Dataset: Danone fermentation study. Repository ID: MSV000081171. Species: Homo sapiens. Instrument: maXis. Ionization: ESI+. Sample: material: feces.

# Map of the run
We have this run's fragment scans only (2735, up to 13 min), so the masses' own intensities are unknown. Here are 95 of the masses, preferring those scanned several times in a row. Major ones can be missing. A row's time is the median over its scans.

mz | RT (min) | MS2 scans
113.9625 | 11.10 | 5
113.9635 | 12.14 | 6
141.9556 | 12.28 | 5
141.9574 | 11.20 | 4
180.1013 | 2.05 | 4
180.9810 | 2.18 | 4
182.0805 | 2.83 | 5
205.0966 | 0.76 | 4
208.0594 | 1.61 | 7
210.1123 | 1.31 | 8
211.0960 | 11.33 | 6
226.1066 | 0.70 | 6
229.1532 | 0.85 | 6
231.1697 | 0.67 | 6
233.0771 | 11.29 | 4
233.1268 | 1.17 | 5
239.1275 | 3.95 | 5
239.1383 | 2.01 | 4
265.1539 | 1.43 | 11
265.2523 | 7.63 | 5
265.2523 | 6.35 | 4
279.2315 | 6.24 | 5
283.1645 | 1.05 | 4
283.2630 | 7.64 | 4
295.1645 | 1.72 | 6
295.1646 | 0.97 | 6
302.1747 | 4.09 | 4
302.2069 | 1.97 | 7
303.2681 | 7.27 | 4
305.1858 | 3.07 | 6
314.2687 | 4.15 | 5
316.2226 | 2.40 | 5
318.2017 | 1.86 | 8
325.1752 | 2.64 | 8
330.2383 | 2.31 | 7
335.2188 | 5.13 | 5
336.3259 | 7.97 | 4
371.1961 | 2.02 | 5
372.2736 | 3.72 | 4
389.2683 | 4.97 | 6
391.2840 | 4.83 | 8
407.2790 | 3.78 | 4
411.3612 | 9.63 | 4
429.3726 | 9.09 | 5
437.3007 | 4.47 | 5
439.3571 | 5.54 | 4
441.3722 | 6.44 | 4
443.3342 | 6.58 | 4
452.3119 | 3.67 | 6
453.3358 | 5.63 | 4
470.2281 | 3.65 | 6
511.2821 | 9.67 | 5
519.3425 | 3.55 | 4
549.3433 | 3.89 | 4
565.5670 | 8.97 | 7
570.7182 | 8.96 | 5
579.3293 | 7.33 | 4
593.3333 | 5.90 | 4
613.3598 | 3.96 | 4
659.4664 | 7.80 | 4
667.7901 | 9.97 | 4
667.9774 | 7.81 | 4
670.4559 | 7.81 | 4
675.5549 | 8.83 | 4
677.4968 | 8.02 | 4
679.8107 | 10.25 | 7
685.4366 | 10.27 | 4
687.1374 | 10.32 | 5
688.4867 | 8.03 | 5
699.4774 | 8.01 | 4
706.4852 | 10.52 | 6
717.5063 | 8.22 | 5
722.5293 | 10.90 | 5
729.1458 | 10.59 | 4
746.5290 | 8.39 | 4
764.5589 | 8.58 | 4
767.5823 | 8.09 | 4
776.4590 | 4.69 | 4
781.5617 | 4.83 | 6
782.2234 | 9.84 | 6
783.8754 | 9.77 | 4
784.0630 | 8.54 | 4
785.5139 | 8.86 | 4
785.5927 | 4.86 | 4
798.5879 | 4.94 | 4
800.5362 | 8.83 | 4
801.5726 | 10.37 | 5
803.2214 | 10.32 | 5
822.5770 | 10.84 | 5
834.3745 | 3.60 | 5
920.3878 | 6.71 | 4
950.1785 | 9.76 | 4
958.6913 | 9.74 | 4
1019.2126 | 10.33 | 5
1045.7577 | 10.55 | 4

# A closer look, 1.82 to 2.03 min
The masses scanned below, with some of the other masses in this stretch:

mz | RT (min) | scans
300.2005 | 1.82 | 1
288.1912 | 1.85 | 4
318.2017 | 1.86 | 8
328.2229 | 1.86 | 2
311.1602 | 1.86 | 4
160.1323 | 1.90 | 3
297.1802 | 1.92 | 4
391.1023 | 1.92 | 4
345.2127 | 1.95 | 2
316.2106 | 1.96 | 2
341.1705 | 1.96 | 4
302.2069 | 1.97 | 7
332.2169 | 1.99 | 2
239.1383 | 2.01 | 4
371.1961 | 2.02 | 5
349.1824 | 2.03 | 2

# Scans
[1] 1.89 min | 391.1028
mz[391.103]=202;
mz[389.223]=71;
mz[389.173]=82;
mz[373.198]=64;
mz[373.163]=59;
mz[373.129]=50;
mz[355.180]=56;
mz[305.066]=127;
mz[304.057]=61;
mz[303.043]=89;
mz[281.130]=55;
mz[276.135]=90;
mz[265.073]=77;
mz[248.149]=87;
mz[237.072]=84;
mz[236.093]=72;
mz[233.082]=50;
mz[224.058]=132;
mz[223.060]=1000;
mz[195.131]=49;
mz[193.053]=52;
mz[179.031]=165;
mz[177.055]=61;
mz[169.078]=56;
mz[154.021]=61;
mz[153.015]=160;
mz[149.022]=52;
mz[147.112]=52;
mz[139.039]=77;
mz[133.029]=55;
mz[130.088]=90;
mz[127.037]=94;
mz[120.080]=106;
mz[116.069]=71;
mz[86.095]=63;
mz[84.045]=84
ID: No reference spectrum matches. No formula scored well. By mass alone: 147.112 C6H15N2O2+, 120.080 C8H10N+, 84.045 C4H6NO+.

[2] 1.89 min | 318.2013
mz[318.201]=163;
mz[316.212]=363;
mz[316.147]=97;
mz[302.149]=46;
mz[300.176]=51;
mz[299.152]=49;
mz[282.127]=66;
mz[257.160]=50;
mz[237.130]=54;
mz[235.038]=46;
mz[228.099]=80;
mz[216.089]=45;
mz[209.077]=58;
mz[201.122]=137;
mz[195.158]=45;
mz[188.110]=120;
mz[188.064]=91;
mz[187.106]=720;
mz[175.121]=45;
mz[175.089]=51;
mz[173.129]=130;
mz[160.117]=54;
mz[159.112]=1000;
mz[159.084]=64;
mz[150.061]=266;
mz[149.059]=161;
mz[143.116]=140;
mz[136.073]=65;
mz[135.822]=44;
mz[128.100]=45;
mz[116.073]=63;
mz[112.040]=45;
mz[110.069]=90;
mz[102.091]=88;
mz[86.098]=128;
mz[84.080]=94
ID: Likely formula C14H27N3O5 ([M+H]+, ion C14H28N3O5+). This scan alone may not settle the call.
Fragment ions:
  318.201 precursor
  201.122 C9H17N2O3+
  187.106 C8H15N2O3+
  159.112 C7H15N2O2+
  149.059 C9H9O2+
  143.116 C7H15N2O+
  112.040 C5H6NO2+
  102.091 C5H12NO+
  84.080 C5H10N+
Candidates for C14H27N3O5 [M+H]+, with the chance of each:
  Ser-Val-Ile, CCC(C)C(NC(=O)C(NC(=O)C(N)CO)C(C)C)C(=O)O: 0.16
  Ser-Ile-Val, CCC(C)C(NC(=O)C(N)CO)C(=O)NC(C(=O)O)C(C)C: 0.09
  Ser-Leu-Val, CC(C)CC(NC(=O)C(N)CO)C(=O)NC(C(=O)O)C(C)C: 0.05
  Ser-Val-Leu, CC(C)CC(NC(=O)C(NC(=O)C(N)CO)C(C)C)C(=O)O: 0.05
  Leu-Ser-Val, CC(C)CC(N)C(=O)NC(CO)C(=O)NC(C(=O)O)C(C)C: 0.05
  other: 0.60

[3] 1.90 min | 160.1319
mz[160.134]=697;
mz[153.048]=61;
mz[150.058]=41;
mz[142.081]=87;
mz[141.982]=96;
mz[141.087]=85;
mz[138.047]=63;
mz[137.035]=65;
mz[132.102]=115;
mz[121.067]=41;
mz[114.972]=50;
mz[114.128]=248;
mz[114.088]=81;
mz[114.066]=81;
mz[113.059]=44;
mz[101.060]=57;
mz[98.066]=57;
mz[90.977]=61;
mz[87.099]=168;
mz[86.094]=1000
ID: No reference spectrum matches. No formula scored well. By mass alone: 132.102 C6H14NO2+, 114.128 C7H16N+.

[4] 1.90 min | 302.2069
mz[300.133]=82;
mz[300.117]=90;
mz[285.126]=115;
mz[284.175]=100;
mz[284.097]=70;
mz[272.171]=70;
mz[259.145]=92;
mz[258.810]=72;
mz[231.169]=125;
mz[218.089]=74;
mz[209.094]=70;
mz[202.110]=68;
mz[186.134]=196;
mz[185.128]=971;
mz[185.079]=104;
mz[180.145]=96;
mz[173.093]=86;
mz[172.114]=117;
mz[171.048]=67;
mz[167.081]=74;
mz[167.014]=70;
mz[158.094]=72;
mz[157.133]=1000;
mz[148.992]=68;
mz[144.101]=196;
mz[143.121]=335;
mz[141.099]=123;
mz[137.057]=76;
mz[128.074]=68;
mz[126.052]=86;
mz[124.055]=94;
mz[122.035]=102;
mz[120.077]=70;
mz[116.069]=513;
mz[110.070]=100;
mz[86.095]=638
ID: Likely formula C14H27N3O4 ([M+H]+, ion C14H28N3O4+). This scan alone may not settle the call.
Fragment ions:
  231.169 C11H23N2O3+ loss of C3H5NO
  185.128 C9H17N2O2+
  157.133 C8H17N2O+
  144.101 C7H14NO2+
  122.035 C5H4N3O+
  120.077 C3H10N3O2+
  110.070 C5H8N3+

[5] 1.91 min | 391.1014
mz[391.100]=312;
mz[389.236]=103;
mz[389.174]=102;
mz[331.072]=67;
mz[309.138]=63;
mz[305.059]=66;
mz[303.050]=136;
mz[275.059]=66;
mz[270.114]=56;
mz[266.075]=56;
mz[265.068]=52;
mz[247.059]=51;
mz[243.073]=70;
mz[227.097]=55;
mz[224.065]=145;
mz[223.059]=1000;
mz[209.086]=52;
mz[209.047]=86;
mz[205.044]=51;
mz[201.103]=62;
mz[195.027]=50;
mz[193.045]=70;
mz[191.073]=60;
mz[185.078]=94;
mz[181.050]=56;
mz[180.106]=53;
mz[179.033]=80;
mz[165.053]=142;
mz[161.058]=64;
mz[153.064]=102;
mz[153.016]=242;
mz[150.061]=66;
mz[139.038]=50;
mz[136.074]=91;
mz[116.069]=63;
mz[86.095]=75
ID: Tentative composition C19H19O9+. This scan alone may not settle the call.
Fragment ions:
  391.100 precursor
  265.068 C13H13O6+
  247.059 C13H11O5+
  223.059 C11H11O5+
  195.027 C9H7O5+
  179.033 C9H7O4+
  161.058 C10H9O2+
  153.016 C7H5O4+
  139.038 C7H7O3+

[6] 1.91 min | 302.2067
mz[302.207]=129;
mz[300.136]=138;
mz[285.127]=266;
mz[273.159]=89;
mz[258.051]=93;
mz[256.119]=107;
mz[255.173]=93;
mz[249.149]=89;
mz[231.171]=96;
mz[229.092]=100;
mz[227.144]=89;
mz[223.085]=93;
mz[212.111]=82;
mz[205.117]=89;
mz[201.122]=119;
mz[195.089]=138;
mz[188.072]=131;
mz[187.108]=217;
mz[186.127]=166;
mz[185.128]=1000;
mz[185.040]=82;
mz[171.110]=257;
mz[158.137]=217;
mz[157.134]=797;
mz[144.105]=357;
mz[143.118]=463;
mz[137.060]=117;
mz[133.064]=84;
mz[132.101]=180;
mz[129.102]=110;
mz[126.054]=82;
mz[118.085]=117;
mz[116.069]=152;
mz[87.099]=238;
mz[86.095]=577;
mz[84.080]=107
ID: Likely formula C14H27N3O4 ([M+H]+, ion C14H28N3O4+). This scan alone may not settle the call.
Fragment ions:
  302.207 precursor
  205.117 C8H17N2O4+ loss of C6H11N
  201.122 C9H17N2O3+
  186.127 C13H16N+
  185.128 C9H17N2O2+
  143.118 C7H15N2O+
  137.060 C8H9O2+
  133.064 C9H9O+
  132.101 C6H14NO2+
  129.102 C6H13N2O+
  126.054 C6H8NO2+
  118.085 C5H12NO2+
  116.069 C5H10NO2+
  86.095 C5H12N+
  84.080 C5H10N+

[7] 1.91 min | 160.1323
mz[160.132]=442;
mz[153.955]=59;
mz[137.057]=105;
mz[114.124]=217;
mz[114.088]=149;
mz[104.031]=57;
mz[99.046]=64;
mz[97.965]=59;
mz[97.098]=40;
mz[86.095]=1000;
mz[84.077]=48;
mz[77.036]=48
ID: Tentative composition C8H18NO2+. This scan alone may not settle the call. Much of the strong signal is not assigned to this ion.

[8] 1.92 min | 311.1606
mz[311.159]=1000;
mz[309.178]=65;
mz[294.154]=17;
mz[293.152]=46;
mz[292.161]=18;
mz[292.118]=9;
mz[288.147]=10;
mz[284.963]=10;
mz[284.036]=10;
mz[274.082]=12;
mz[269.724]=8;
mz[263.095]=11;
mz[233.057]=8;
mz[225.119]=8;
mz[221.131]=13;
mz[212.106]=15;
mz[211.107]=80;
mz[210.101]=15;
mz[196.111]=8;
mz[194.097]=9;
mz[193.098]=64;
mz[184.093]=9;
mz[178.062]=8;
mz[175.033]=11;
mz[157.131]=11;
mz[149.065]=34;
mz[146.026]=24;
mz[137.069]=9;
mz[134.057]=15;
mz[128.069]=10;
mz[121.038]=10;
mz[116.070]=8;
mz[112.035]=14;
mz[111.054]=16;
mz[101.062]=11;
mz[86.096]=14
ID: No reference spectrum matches. No formula scored well. By mass alone: 116.070 C5H10NO2+, 111.054 C5H7N2O+, 86.096 C5H12N+. Possible markers: 86.096 (leucine or isoleucine immonium).

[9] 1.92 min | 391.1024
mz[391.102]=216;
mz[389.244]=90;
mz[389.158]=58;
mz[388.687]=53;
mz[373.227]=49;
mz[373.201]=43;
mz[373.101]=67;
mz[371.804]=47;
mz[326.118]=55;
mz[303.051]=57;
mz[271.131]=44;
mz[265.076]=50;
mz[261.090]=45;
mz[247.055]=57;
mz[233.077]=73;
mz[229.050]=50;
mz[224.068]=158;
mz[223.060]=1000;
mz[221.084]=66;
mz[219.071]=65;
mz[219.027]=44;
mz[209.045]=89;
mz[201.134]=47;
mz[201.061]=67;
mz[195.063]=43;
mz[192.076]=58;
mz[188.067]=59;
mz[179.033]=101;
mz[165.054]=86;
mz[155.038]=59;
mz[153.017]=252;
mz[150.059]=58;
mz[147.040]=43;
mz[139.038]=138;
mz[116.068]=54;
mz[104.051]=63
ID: Tentative composition C19H19O9+.

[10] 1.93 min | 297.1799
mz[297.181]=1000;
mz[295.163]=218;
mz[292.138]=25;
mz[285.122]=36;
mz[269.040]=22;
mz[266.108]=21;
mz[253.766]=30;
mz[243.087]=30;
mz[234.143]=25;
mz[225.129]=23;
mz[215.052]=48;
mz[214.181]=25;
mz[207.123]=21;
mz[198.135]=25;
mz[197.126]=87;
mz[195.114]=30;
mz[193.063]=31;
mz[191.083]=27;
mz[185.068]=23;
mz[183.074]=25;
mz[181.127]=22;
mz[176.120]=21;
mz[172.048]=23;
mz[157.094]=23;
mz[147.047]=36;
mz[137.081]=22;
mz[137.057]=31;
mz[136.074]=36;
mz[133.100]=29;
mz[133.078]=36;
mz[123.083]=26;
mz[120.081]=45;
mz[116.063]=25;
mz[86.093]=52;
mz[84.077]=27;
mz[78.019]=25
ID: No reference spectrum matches. No formula scored well. By mass alone: 133.100 C10H13+, 120.081 C8H10N+. Possible markers: 120.081 (phenylalanine immonium).

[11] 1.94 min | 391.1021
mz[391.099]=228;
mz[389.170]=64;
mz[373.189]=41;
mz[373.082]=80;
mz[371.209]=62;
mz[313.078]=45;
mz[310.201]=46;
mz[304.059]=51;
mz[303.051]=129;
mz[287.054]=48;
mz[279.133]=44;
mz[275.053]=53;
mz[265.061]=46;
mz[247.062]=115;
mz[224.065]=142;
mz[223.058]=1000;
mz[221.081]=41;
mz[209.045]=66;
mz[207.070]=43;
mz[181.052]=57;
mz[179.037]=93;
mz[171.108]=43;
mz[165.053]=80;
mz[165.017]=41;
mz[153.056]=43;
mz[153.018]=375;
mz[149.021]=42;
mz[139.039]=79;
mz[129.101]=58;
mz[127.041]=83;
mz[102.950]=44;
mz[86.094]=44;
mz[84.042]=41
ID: Tentative composition C19H19O9+.
Fragment ions:
  391.099 precursor
  287.054 C15H11O6+
  275.053 C14H11O6+
  223.058 C11H11O5+
  165.053 C9H9O3+
  165.017 C8H5O4+
  153.018 C7H5O4+
  139.039 C7H7O3+

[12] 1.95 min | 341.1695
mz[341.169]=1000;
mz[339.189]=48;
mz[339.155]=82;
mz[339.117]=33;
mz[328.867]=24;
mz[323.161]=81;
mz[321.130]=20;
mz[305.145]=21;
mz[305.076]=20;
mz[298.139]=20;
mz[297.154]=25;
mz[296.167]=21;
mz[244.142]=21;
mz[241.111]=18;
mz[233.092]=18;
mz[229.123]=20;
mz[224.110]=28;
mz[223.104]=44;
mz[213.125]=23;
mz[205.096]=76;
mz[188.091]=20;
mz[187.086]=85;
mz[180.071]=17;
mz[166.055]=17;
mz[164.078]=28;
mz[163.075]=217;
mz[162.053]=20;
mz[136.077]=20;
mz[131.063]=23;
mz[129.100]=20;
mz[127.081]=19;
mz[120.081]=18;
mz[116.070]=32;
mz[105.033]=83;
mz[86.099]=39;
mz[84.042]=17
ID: Tentative composition C16H25N2O6+. This scan alone may not settle the call.
Fragment ions:
  341.169 precursor
  205.096 C11H13N2O2+
  187.086 C11H11N2O+
  163.075 C10H11O2+
  116.070 C5H10NO2+
  105.033 C7H5O+

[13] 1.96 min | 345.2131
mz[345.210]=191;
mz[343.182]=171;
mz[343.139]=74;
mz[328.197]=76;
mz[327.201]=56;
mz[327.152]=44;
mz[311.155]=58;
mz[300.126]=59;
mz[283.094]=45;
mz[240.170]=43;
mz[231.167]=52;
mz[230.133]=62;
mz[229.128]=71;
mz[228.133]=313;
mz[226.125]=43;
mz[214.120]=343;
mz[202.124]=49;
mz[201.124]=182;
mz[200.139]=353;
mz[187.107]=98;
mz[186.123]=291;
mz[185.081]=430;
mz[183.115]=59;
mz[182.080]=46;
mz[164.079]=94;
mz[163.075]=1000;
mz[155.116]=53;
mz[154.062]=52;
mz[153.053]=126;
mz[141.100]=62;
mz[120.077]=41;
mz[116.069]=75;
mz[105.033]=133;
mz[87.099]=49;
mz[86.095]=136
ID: Tentative composition C15H29N4O5+. The call may need more than this one scan.
Fragment ions:
  345.210 precursor
  327.201 C15H27N4O4+ loss of H2O
  240.170 C12H22N3O2+
  229.128 C9H17N4O3+
  228.133 C10H18N3O3+
  200.139 C9H18N3O2+
  187.107 C8H15N2O3+
  186.123 C8H16N3O2+
  185.081 C10H9N4+
  182.080 C9H12NO3+
  163.075 C10H11O2+
  153.053 C8H9O3+
  105.033 C7H5O+
  86.095 C5H12N+

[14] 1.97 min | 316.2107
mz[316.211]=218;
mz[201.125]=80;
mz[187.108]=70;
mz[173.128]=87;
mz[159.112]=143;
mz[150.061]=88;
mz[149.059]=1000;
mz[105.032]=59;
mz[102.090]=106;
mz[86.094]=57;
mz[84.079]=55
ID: Likely formula C16H29NO5 ([M+H]+, ion C16H30NO5+). This scan alone may not settle the call.
Fragment ions:
  316.211 precursor
  149.059 C9H9O2+
  105.032 C7H5O+
  102.090 C5H12NO+
Candidates for C16H29NO5 [M+H]+, with the chance of each:
  COC(=O)CCC(=O)OCCN1C(C)(C)CC(O)CC1(C)C: 0.15
  COC(=O)CCC(=O)OC1CC(C)(C)N(CCO)C(C)(C)C1 (in silico): 0.04
  other: 0.81

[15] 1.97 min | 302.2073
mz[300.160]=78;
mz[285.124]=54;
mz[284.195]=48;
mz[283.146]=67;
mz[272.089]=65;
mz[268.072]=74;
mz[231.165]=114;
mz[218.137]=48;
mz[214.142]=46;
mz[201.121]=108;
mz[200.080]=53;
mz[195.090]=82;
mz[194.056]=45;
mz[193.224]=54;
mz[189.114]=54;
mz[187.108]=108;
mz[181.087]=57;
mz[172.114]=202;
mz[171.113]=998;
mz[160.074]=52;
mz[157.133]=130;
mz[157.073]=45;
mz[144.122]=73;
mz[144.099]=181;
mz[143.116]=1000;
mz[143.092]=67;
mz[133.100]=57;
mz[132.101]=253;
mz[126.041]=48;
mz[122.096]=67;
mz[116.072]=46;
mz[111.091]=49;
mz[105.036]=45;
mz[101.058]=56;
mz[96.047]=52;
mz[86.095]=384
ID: Tentative composition C14H28N3O4+.
Fragment ions:
  284.195 C14H26N3O3+ loss of H2O
  218.137 C10H20NO4+ loss of C4H8N2
  201.121 C9H17N2O3+
  171.113 C8H15N2O2+
  160.074 C10H10NO+
  157.133 C8H17N2O+
  143.116 C7H15N2O+
  133.100 C10H13+
  132.101 C6H14NO2+
  122.096 C8H12N+
  111.091 C6H11N2+
  86.095 C5H12N+
Candidates for C14H27N3O4 [M+H]+, with the chance of each:
  Gly-Leu-Ile, CCC(C)C(NC(=O)C(CC(C)C)NC(=O)CN)C(=O)O: 0.10
  Gly-Ile-Ile, CCC(C)C(NC(=O)C(NC(=O)CN)C(C)CC)C(=O)O: 0.09
  Gly-Ile-Leu, CCC(C)C(NC(=O)CN)C(=O)NC(CC(C)C)C(=O)O: 0.07
  Ala-Val-Leu, CC(C)CC(NC(=O)C(NC(=O)C(C)N)C(C)C)C(=O)O: 0.07
  Gly-Leu-Leu, CC(C)CC(NC(=O)C(CC(C)C)NC(=O)CN)C(=O)O: 0.06
  other: 0.61

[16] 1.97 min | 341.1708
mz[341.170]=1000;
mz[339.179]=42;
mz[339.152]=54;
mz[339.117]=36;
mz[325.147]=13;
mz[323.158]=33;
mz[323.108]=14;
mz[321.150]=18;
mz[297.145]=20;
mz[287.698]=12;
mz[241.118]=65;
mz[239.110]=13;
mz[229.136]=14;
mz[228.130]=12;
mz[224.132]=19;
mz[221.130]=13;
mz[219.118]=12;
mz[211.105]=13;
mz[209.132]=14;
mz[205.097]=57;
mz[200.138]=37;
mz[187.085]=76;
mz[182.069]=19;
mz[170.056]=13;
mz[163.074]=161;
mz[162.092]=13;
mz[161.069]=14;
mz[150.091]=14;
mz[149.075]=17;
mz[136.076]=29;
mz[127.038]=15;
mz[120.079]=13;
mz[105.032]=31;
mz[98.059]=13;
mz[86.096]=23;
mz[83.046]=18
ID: Tentative composition C16H25N2O6+. This scan alone may not settle the call.
Fragment ions:
  341.170 precursor
  323.158 C16H23N2O5+ loss of H2O
  241.118 C11H17N2O4+
  205.097 C11H13N2O2+
  187.085 C11H11N2O+
  163.074 C10H11O2+
  161.069 C9H9N2O+
  150.091 C9H12NO+
  127.038 C6H7O3+
  98.059 C5H8NO+
  86.096 C5H12N+

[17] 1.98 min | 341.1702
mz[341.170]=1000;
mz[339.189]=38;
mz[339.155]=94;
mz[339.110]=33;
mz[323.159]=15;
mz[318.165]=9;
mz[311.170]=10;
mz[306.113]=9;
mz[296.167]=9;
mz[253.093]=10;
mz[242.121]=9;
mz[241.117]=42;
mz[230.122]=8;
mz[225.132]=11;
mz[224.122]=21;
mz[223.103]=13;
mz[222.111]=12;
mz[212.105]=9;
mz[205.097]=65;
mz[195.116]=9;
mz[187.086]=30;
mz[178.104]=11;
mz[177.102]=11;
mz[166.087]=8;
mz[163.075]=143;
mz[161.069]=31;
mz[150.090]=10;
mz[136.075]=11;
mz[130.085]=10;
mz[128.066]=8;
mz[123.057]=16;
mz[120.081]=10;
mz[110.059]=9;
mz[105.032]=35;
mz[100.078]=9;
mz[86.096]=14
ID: Likely formula C16H24N2O6 ([M+H]+, ion C16H25N2O6+).
Fragment ions:
  341.170 precursor
  323.159 C16H23N2O5+ loss of H2O
  241.117 C11H17N2O4+
  225.132 C9H21O6+
  222.111 C12H16NO3+
  212.105 C14H14NO+
  205.097 C11H13N2O2+
  195.116 C15H15+
  187.086 C11H11N2O+
  177.102 C10H13N2O+
  163.075 C10H11O2+
  161.069 C9H9N2O+
  150.090 C9H12NO+
  136.075 C8H10NO+
  120.081 C8H10N+
  110.059 C6H8NO+
  105.032 C7H5O+
  86.096 C5H12N+

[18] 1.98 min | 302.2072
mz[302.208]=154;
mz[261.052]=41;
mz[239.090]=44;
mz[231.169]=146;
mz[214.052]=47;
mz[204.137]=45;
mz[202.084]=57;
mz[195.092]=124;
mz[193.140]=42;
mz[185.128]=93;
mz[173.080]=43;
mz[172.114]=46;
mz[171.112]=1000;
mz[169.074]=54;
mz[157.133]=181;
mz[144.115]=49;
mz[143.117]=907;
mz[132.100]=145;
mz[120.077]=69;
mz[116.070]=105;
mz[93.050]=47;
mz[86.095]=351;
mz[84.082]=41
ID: Likely formula C14H27N3O4 ([M+H]+, ion C14H28N3O4+).
Fragment ions:
  302.208 precursor
  231.169 C11H23N2O3+ loss of C3H5NO
  204.137 C13H18NO+
  185.128 C9H17N2O2+
  173.080 C8H13O4+
  171.112 C8H15N2O2+
  157.133 C8H17N2O+
  143.117 C7H15N2O+
  116.070 C5H10NO2+

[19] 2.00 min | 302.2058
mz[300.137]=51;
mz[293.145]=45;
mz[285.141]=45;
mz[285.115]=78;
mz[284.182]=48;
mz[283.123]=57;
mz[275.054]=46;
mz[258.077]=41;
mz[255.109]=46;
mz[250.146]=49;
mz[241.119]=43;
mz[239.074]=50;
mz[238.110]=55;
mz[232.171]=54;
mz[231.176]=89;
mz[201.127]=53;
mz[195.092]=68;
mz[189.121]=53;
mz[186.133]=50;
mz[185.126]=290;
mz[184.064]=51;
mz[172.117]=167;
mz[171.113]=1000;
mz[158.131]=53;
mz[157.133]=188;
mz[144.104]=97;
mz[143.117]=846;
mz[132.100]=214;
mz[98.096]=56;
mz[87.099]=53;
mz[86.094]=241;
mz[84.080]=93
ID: Likely formula C14H27N3O4 ([M+H]+, ion C14H28N3O4+). This scan alone may not settle the call.
Fragment ions:
  171.113 C8H15N2O2+
  157.133 C8H17N2O+
  143.117 C7H15N2O+
  98.096 C6H12N+
  84.080 C5H10N+

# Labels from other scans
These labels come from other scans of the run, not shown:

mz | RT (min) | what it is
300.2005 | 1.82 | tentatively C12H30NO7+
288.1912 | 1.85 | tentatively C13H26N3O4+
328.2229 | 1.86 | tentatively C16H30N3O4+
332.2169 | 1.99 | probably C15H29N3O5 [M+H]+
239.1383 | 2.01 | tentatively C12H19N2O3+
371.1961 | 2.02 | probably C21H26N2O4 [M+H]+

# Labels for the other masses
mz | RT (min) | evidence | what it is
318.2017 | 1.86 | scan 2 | probably C14H27N3O5 [M+H]+
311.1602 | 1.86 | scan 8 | unknown
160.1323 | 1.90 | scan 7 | tentatively C8H18NO2+ (the spectrum may be mixed)
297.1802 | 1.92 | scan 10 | unknown
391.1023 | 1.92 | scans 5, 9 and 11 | tentatively C19H19O9+
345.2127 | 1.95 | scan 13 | tentatively C15H29N4O5+
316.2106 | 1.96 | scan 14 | probably C16H29NO5 [M+H]+
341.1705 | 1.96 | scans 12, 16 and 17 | probably C16H24N2O6 [M+H]+
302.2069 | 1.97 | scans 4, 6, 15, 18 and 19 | probably C14H27N3O4 [M+H]+
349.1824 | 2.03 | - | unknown